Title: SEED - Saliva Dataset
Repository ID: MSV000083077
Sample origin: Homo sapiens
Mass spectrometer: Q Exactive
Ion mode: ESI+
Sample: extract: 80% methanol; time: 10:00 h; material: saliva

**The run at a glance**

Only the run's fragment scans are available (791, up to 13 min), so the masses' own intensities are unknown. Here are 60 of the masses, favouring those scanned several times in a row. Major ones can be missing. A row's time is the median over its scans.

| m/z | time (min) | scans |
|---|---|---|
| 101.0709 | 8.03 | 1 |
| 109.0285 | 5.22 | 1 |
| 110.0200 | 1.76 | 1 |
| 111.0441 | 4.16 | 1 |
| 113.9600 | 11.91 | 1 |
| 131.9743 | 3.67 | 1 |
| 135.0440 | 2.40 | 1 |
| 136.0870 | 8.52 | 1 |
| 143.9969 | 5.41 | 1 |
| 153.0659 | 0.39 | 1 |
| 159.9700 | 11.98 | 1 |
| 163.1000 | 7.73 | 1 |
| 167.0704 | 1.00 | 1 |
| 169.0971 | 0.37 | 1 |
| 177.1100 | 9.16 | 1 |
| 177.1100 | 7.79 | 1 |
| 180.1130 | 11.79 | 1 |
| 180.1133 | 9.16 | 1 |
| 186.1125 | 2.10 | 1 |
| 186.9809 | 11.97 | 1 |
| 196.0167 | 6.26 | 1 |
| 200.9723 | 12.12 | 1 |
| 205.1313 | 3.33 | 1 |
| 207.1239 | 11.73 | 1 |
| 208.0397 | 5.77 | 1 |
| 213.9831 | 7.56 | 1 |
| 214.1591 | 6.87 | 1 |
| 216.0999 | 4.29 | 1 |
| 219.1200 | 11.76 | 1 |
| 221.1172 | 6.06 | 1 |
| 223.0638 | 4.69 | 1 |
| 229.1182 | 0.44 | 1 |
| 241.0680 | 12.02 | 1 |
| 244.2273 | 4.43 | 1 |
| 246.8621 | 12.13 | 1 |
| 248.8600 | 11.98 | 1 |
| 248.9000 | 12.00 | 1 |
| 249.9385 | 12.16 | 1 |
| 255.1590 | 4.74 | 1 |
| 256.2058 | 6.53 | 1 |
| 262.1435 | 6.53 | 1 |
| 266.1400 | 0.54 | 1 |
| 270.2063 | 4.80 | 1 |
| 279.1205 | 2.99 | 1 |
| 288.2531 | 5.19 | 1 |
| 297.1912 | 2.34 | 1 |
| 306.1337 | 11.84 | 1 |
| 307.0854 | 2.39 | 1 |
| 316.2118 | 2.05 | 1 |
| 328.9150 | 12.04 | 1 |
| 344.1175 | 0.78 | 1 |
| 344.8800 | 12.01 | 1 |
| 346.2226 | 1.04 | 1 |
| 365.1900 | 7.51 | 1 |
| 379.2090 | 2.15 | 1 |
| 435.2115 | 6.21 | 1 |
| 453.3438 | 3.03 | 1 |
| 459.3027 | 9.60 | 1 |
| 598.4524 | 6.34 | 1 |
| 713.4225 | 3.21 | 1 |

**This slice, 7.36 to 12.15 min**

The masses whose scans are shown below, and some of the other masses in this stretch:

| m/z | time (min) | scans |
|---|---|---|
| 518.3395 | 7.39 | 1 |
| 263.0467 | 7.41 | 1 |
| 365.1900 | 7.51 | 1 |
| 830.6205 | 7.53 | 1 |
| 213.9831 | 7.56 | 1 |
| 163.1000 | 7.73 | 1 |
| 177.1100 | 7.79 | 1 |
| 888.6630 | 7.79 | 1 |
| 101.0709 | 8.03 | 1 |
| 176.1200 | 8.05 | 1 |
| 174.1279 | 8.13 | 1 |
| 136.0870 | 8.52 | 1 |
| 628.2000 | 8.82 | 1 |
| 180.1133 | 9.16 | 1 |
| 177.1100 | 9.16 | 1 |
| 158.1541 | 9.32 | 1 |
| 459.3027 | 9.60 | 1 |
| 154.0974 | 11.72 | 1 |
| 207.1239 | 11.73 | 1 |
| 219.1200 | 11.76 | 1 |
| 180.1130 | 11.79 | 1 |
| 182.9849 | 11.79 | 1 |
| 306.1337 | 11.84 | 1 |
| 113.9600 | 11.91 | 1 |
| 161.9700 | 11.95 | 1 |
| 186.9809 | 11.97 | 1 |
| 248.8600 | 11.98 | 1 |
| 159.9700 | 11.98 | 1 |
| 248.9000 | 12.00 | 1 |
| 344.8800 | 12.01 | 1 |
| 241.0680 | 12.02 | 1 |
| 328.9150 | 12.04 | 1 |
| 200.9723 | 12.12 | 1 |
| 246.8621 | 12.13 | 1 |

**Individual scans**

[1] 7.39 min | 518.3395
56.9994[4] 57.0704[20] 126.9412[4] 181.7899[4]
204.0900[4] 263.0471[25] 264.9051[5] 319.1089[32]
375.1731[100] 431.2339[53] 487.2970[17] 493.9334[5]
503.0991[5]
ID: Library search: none. Ranked ion formulas (unconfirmed): C30H49NO4P+ 0.79. Top candidate: [M+H]+ of C30H48NO4P. Assuming C30H49NO4P+: fragments: 487.2970 C29H44O4P+, 431.2339 C25H36O4P+, 375.1731 C21H28O4P+, 319.1089 C17H20O4P+, 263.0471 C13H12O4P+, 57.0704 C4H9+. Neutral losses: CH5N to 487.2970.

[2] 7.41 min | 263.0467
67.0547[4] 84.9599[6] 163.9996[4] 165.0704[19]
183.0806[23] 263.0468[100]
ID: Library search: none. Ranked ion formulas (unconfirmed): C13H12O4P+ 0.65. Top candidate: [M+H]+ of C13H11O4P. Assuming C13H12O4P+: assigned product ions: 183.0806 C13H11O+, 165.0704 C13H9+, 67.0547 C5H7+. Neutral losses: HPO3 to 183.0806, H3PO4 to 165.0704.

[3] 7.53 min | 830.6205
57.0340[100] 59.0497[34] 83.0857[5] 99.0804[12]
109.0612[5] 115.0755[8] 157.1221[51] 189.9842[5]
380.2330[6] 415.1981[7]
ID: Likely formula C42H84O14 ([M+NH4]+, ion C42H88NO14+). Estimated probability 0.82.
Structure candidates for C42H84O14 [M+NH4]+, most likely first: C=CCOC(C)COC(C)COC(C)COC(C)COC(C)COC(C)COC(C)COC(C)COC(C)COC(C)COC(C)COC(C)COC(C)CO (in silico) 0.15; C=CCOCC(C)OCC(C)OCC(C)OCC(C)OCC(C)OCC(C)OCC(C)OCC(C)OCC(C)OCC(C)OCC(C)OCC(C)OCC(C)O (in silico) 0.06; none of these 0.79
Annotated peaks: 57.0340 C3H5O+; 59.0497 C3H7O+; 83.0857 C6H11+; 99.0804 C6H11O+; 115.0755 C6H11O2+; 157.1221 C9H17O2+

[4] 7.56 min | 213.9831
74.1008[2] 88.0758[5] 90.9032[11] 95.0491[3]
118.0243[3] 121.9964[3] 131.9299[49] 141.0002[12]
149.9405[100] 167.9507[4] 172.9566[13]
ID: Reads as inorganic or metal-containing ion. Estimated probability 0.80.

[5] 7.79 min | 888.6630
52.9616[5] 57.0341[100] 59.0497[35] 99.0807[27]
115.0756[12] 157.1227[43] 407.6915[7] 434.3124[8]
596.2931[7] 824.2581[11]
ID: Best ion formula, uncertain: C45H94NO15+. Estimated probability 0.55.
Structure candidates for C45H90O15 [M+NH4]+, most likely first: C=CCOC(C)COC(C)COC(C)COC(C)COC(C)COC(C)COC(C)COC(C)COC(C)COC(C)COC(C)COC(C)COC(C)COC(C)CO (in silico) 0.10; none of these 0.90
Annotated peaks: 57.0341 C3H5O+; 59.0497 C3H7O+; 99.0807 C6H11O+; 115.0756 C6H11O2+; 157.1227 C9H17O2+; 434.3124 C22H44NO7+

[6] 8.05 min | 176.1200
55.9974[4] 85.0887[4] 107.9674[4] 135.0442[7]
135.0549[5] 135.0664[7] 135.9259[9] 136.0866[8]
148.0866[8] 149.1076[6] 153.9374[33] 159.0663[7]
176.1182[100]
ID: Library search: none. No confident formula. By mass alone: 149.1076 C9H13N2+.

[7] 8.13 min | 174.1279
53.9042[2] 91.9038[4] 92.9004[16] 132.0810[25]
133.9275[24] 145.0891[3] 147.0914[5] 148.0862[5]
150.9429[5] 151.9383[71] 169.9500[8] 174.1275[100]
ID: Best ion formula, uncertain: C12H16N+.

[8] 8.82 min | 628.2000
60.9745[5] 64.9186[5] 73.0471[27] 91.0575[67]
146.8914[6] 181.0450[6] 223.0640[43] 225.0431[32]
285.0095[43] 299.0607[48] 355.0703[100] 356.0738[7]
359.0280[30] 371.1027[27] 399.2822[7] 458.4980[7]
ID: Reads as siloxane background ion. Estimated probability 0.95.

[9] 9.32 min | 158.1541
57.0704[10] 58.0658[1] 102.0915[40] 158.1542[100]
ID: Likely formula C9H19NO ([M+H]+, ion C9H20NO+). Estimated probability 0.84.
Annotated peaks: 57.0704 C4H9+; 102.0915 C5H12NO+ loss of C4H8; 158.1542 C9H20NO+ precursor

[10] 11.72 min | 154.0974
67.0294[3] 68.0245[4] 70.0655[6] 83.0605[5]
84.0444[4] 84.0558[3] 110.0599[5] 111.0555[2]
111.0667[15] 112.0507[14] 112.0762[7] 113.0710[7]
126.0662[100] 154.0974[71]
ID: Likely formula C7H11N3O ([M+H]+, ion C7H12N3O+). Estimated probability 0.75.
Structure candidates for C7H11N3O [M+H]+, most likely first: 4-ethoxy-6-methylpyrimidin-2-amine, CCOc1cc(C)nc(N)n1 0.11; none of these 0.89
Annotated peaks: 70.0655 C4H8N+ loss of C3H4N2O; 83.0605 C4H7N2+ loss of C3H5NO; 84.0444 C4H6NO+ loss of C3H6N2; 110.0599 C6H8NO+ loss of CH4N2; 112.0507 C4H6N3O+ loss of C3H6; 112.0762 C6H10NO+ loss of CH2N2; 113.0710 C5H9N2O+ loss of C2H3N; 126.0662 C5H8N3O+ loss of C2H4; 154.0974 C7H12N3O+ precursor

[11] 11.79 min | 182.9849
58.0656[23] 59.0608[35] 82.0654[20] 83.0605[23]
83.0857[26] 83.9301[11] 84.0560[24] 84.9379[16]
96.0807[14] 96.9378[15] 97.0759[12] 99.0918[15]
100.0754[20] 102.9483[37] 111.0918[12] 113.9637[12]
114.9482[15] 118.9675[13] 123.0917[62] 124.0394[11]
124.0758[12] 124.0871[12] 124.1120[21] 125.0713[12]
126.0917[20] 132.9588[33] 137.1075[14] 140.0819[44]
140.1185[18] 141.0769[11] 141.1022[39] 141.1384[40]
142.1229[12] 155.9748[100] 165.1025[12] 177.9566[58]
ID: Reads as inorganic or metal-containing ion. A better scan would help confirm this. Estimated probability 0.78.

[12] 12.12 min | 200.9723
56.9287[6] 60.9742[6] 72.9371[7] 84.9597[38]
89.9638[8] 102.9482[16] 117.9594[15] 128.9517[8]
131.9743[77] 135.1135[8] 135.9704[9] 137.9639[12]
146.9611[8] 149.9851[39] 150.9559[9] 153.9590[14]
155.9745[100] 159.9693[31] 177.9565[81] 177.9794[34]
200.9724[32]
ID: Reads as inorganic or metal-containing ion. Estimated probability 0.80.

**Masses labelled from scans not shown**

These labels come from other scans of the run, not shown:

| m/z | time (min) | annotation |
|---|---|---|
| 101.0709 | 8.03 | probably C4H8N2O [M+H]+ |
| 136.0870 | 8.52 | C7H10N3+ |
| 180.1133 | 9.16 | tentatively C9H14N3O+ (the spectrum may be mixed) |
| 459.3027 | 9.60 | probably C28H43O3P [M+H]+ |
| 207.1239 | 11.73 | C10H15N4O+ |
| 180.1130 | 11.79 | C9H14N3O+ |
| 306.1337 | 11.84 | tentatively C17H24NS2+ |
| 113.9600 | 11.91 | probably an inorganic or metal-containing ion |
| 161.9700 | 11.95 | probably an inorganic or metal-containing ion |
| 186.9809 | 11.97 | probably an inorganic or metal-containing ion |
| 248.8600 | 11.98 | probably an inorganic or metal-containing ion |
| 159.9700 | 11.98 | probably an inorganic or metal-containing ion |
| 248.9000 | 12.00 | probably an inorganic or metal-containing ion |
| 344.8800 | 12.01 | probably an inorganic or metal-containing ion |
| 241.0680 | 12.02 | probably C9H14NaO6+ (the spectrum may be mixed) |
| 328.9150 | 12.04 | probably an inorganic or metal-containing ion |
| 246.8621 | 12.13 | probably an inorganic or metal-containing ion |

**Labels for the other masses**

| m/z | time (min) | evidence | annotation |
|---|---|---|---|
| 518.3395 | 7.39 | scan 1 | unassigned |
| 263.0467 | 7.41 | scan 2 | unassigned |
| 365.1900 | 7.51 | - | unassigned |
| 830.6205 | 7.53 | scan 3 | probably C42H84O14 [M+NH4]+ |
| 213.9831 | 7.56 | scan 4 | probably an inorganic or metal-containing ion |
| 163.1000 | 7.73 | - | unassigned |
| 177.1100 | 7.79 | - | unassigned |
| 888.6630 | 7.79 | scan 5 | tentatively C45H94NO15+ |
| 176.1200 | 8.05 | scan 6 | unassigned |
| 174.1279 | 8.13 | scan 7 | tentatively C12H16N+ |
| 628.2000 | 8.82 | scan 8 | probably a siloxane background ion |
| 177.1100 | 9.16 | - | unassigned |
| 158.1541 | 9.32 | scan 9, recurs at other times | probably C9H19NO [M+H]+ (perhaps background, or a peak's tail) |
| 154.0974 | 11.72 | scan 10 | probably C7H11N3O [M+H]+ |
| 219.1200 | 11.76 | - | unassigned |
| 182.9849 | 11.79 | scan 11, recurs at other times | probably an inorganic or metal-containing ion (perhaps background, or a peak's tail) |
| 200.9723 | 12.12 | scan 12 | probably an inorganic or metal-containing ion |